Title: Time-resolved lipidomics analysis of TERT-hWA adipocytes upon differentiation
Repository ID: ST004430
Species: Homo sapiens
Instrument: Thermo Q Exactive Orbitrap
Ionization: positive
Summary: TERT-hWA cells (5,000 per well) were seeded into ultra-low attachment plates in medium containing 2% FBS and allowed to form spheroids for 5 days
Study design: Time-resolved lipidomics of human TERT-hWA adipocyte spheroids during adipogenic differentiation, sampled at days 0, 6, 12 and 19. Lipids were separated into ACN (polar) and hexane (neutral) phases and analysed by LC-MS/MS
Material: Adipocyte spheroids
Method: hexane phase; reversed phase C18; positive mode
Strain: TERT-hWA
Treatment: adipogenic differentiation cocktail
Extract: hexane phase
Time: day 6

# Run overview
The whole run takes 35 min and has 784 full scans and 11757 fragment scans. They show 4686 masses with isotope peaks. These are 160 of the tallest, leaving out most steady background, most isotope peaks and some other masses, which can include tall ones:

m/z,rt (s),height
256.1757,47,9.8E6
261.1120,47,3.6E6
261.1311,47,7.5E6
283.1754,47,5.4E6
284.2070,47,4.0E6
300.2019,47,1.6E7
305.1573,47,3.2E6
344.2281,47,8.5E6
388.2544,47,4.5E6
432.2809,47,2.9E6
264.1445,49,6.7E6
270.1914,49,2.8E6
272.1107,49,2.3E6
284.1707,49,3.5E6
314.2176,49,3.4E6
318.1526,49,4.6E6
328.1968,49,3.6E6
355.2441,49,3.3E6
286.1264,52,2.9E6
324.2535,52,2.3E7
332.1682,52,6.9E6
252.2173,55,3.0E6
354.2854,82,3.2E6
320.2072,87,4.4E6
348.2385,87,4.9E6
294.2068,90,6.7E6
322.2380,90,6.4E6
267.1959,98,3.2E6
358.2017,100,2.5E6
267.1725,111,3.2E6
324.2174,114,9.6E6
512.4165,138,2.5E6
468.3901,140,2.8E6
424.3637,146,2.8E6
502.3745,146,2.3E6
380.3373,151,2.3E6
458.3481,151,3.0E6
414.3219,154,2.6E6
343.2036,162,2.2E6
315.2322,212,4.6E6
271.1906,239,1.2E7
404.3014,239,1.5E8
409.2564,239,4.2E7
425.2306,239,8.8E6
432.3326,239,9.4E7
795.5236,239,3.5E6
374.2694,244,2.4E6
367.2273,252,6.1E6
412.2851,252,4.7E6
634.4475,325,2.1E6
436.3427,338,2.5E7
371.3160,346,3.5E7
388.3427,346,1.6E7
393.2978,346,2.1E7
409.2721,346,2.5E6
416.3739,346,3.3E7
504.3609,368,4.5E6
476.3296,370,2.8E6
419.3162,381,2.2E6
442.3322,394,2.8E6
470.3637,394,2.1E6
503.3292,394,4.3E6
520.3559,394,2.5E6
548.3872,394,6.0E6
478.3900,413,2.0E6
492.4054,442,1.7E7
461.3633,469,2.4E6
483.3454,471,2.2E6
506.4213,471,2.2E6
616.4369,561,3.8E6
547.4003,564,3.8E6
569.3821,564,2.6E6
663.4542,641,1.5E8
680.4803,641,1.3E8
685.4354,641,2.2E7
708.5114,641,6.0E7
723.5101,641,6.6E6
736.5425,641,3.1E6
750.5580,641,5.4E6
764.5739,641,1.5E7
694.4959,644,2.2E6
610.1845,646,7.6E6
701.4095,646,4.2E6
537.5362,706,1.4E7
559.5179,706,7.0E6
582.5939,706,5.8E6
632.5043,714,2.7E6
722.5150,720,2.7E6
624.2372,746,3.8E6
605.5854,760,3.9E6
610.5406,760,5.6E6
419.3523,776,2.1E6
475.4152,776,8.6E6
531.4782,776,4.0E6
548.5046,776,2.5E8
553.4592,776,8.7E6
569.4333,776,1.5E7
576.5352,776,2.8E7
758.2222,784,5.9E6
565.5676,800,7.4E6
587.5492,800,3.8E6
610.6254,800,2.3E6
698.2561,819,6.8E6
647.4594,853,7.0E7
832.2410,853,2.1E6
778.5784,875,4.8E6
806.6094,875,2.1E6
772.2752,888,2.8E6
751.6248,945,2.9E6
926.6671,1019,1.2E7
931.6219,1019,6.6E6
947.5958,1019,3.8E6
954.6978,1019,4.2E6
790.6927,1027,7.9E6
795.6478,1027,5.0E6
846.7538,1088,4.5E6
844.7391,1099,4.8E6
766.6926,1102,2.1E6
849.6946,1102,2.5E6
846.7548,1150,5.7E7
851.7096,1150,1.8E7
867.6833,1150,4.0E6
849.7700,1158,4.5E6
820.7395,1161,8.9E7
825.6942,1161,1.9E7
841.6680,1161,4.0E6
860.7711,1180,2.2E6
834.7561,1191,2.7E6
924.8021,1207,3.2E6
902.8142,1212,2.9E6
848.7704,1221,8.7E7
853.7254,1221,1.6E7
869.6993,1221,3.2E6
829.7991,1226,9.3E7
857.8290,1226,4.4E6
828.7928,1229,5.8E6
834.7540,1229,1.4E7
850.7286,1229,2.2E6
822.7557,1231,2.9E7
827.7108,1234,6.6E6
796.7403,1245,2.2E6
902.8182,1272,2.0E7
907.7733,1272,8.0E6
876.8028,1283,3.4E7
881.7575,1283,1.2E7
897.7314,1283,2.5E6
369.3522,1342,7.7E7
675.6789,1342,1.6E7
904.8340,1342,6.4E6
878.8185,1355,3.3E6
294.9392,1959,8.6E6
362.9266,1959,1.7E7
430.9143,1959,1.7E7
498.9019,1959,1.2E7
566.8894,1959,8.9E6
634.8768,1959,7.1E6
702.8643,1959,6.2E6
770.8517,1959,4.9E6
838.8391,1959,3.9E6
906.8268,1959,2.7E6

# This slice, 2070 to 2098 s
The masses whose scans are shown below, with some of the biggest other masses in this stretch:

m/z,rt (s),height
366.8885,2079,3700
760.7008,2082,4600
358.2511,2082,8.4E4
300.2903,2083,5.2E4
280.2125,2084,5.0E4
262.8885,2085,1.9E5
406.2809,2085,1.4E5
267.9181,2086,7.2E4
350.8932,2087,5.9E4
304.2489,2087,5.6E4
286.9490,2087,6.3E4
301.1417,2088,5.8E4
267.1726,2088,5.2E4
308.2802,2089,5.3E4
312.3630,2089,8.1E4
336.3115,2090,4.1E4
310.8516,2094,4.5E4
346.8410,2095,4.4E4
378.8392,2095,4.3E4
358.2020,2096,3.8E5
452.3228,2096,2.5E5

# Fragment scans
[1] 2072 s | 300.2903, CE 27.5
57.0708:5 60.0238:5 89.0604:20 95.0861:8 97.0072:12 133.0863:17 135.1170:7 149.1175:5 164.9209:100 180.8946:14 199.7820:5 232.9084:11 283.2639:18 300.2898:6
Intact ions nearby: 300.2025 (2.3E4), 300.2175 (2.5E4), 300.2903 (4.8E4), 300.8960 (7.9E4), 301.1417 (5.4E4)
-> Best ion formula, uncertain: C18H38NO2+. Much of the strong signal is not assigned to this ion. The spectrum may be mixed.

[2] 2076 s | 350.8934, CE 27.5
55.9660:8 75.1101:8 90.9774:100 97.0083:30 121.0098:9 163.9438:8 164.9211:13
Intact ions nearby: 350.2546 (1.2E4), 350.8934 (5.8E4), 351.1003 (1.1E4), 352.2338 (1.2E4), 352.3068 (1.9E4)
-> Reads as inorganic or metal-containing ion. Confidence 0.80.

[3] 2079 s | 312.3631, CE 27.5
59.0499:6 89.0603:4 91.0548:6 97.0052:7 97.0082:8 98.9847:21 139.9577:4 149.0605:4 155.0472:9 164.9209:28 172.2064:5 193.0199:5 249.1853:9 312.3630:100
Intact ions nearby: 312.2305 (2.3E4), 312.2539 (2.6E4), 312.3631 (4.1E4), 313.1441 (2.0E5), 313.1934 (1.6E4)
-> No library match. No formula scored well. Fragments with one fitting formula: 172.2064 C11H26N+, 91.0548 C7H7+, 89.0603 C4H9O2+, 59.0499 C3H7O+. Possible markers: 91.0548 (benzyl or tropylium). The spectrum may be mixed.

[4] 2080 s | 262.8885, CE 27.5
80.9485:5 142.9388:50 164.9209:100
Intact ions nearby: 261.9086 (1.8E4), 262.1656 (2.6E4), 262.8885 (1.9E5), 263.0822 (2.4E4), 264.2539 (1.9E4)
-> Reads as inorganic or metal-containing ion. Confidence 0.80.

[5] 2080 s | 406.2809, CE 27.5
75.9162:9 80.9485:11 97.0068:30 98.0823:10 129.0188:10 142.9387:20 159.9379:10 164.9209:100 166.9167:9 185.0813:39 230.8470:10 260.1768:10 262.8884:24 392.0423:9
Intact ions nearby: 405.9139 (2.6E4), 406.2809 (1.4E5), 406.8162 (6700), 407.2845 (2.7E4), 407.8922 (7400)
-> Best ion formula, uncertain: C20H40NO7+. The call may need more than this one scan. Much of the strong signal is not assigned to this ion.

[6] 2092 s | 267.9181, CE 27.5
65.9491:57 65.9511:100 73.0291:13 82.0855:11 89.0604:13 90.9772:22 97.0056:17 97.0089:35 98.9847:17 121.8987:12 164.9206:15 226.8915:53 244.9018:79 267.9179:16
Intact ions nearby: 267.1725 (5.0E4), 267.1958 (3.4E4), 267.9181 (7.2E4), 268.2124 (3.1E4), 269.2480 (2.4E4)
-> Reads as inorganic or metal-containing ion. Confidence 0.80. The spectrum may be mixed.

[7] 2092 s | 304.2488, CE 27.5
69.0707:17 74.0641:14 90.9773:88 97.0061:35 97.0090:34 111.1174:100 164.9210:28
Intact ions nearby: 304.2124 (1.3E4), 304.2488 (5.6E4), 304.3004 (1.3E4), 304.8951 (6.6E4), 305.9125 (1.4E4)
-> The ion is C16H34NO4+. This scan alone may not settle the call. Much of the strong signal is not assigned to this ion.

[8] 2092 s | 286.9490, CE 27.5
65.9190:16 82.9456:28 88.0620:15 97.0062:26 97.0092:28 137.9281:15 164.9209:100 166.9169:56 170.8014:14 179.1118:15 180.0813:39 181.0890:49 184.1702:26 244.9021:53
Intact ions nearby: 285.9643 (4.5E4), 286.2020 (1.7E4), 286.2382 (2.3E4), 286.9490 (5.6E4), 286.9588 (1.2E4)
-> Reads as inorganic or metal-containing ion. This scan alone may not settle the call. Confidence 0.78. The spectrum may be mixed.

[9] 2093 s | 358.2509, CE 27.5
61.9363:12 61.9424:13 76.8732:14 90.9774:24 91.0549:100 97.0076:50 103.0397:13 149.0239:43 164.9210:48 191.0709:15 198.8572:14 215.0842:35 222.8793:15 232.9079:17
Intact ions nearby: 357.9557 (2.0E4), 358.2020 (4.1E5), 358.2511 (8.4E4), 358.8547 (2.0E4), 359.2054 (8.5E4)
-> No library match. No formula scored well. Fragments with one fitting formula: 103.0397 C4H7O3+, 91.0549 C7H7+. Possible markers: 91.0549 (benzyl or tropylium). The spectrum may be mixed.

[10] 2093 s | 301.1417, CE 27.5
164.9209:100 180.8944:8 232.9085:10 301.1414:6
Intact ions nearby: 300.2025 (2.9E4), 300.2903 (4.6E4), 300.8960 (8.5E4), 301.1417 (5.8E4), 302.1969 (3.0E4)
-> The ion is C16H22NaO4+. Another ion of the same compound would help confirm this. Much of the strong signal is not assigned to this ion. The spectrum may be mixed.

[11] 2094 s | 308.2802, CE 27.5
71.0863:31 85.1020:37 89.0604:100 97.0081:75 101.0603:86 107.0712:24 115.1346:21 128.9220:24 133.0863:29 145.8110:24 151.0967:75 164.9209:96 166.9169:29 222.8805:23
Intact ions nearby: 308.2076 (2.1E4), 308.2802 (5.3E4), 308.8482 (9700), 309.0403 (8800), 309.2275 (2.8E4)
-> Ion C16H38NO4+, likely [M+NH4]+ of C16H34O4; structure open. Confidence 0.84. Class: Organooxygen compounds.
Annotated peaks:
151.0967: C6H15O4+
107.0712: C4H11O3+
101.0603: C5H9O2+
85.1020: C6H13+
71.0863: C5H11+
Possible structures for C16H34O4 [M+NH4]+ (probability):
2-[2-(2-decoxyethoxy)ethoxy]ethanol, CCCCCCCCCCOCCOCCOCCO: 21%
2-[2-(2-decan-2-yloxyethoxy)ethoxy]ethanol, CCCCCCCCC(C)OCCOCCOCCO: 16%
2-[2-[2-(3-methylnonoxy)ethoxy]ethoxy]ethanol, CCCCCCC(C)CCOCCOCCOCCO: 3%
2-[2-(2-decan-3-yloxyethoxy)ethoxy]ethanol, CCCCCCCC(CC)OCCOCCOCCO: 3%
none of these: 57%

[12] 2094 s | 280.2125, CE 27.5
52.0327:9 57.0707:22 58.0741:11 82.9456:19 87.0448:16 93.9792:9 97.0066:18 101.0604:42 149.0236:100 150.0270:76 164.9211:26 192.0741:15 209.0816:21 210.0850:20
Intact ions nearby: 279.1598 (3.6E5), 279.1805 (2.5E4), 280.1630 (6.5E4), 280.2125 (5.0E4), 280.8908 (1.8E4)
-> Best ion formula, uncertain: C13H30NO5+. The spectrum may be mixed.

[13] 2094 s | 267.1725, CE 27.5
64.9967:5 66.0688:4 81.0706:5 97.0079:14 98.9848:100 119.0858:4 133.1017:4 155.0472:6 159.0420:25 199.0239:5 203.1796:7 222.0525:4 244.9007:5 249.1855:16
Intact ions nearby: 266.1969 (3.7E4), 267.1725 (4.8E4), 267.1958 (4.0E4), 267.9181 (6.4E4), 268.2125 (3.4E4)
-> Tentatively Tributyl phosphate, CCCCOP(=O)(OCCCC)OCCCC (C12H27O4P, [M+H]+). Confidence 0.56. Class: Organic phosphoric acids and derivatives. The spectrum may be mixed.
Annotated peaks:
155.0472: C4H12O4P+
133.1017: C10H13+
119.0858: C9H11+
98.9848: H4O4P+
81.0706: C6H9+
Possible structures for C12H27O4P [M+H]+ (probability):
Tributyl phosphate, CCCCOP(=O)(OCCCC)OCCCC: 56%
Triisobutyl phosphate, CC(C)COP(=O)(OCC(C)C)OCC(C)C: 5%
none of these: 39%

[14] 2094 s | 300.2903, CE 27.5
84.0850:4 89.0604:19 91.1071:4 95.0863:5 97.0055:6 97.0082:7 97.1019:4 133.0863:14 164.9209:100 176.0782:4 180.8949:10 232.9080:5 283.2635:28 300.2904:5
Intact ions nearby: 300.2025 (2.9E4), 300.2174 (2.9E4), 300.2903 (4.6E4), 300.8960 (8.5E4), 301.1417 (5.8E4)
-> Best ion formula, uncertain: C18H38NO2+. Much of the strong signal is not assigned to this ion. The spectrum may be mixed.

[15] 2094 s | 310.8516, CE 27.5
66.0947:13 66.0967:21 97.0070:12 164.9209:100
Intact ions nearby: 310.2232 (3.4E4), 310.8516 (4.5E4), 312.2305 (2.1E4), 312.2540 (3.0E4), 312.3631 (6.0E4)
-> Reads as inorganic or metal-containing ion. This scan alone may not settle the call. Confidence 0.78.

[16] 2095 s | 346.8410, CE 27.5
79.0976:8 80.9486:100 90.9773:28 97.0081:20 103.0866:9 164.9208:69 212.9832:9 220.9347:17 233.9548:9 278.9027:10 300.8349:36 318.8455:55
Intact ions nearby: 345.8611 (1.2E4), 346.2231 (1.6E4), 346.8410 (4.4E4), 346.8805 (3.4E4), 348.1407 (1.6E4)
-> Reads as inorganic or metal-containing ion. Confidence 0.80. The spectrum may be mixed.

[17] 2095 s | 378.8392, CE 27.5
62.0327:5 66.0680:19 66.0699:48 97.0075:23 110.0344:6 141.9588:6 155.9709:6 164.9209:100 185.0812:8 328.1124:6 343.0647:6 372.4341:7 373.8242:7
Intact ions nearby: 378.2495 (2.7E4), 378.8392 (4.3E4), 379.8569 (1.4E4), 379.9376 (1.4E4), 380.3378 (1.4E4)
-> Reads as inorganic or metal-containing ion. This scan alone may not settle the call. Confidence 0.78.

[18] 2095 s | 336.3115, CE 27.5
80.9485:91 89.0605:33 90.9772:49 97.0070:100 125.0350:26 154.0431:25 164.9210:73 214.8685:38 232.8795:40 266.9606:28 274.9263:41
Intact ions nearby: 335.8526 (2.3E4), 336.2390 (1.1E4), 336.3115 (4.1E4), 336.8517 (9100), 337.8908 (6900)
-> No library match. No formula scored well. Fragments with one fitting formula: 125.0350 C5H5N2O2+, 89.0605 C4H9O2+. Possible markers: 89.0605 (polyethylene glycol unit). The spectrum may be mixed.

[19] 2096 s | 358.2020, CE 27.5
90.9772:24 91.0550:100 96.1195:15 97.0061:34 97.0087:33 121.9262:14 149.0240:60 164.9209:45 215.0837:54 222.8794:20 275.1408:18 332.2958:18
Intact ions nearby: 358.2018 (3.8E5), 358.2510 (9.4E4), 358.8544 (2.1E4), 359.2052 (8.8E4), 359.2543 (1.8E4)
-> Best ion formula, uncertain: C21H28NO4+. This scan alone may not settle the call. Much of the strong signal is not assigned to this ion.

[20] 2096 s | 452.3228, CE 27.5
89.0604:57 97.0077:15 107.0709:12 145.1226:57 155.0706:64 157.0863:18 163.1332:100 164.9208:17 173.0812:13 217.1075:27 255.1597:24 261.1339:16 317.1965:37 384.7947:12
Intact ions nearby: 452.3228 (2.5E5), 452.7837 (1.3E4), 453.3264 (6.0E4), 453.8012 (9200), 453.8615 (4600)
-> Tentatively Bis[2-(2-butoxyethoxy)ethyl] hexandioate, CCCCOCCOCCOC(=O)CCCCC(=O)OCCOCCOCCCC (C22H42O8, [M+NH4]+). Confidence 0.69.
Annotated peaks:
217.1075: C10H17O5+
173.0812: C8H13O4+
163.1332: C8H19O3+
157.0863: C8H13O3+
155.0706: C8H11O3+
145.1226: C8H17O2+
107.0709: C4H11O3+
89.0604: C4H9O2+
Possible structures for C22H42O8 [M+NH4]+ (probability):
Bis[2-(2-butoxyethoxy)ethyl] hexandioate, CCCCOCCOCCOC(=O)CCCCC(=O)OCCOCCOCCCC: 69%
none of these: 31%

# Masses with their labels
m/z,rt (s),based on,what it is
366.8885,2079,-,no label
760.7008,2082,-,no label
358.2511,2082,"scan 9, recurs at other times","no label (perhaps background, or a peak's tail)"
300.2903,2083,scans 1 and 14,tentatively C18H38NO2+ (the spectrum may be mixed)
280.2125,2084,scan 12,tentatively C13H30NO5+ (the spectrum may be mixed)
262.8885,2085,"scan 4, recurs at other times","probably an inorganic or metal-containing ion (perhaps background, or a peak's tail)"
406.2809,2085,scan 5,tentatively C20H40NO7+ (the spectrum may be mixed)
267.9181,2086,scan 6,probably an inorganic or metal-containing ion
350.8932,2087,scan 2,probably an inorganic or metal-containing ion
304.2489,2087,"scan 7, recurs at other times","probably C16H34NO4+ (the spectrum may be mixed) (perhaps background, or a peak's tail)"
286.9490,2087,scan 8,probably an inorganic or metal-containing ion
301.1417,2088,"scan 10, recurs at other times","probably C16H22NaO4+ (the spectrum may be mixed) (perhaps background, or a peak's tail)"
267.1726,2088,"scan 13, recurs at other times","tentatively Tributyl phosphate, C12H27O4P [M+H]+ (the spectrum may be mixed), usually a lab contaminant (perhaps background, or a peak's tail)"
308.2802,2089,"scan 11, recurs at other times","probably C16H34O4 [M+NH4]+ (perhaps background, or a peak's tail)"
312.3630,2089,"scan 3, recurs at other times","no label (perhaps background, or a peak's tail)"
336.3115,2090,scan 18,no label
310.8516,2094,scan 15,probably an inorganic or metal-containing ion
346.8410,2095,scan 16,probably an inorganic or metal-containing ion
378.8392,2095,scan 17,probably an inorganic or metal-containing ion
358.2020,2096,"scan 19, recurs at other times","tentatively C21H28NO4+ (the spectrum may be mixed) (perhaps background, or a peak's tail)"
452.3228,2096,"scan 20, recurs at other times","tentatively Bis[2-(2-butoxyethoxy)ethyl] hexandioate, C22H42O8 [M+NH4]+, usually a lab contaminant (perhaps background, or a peak's tail)"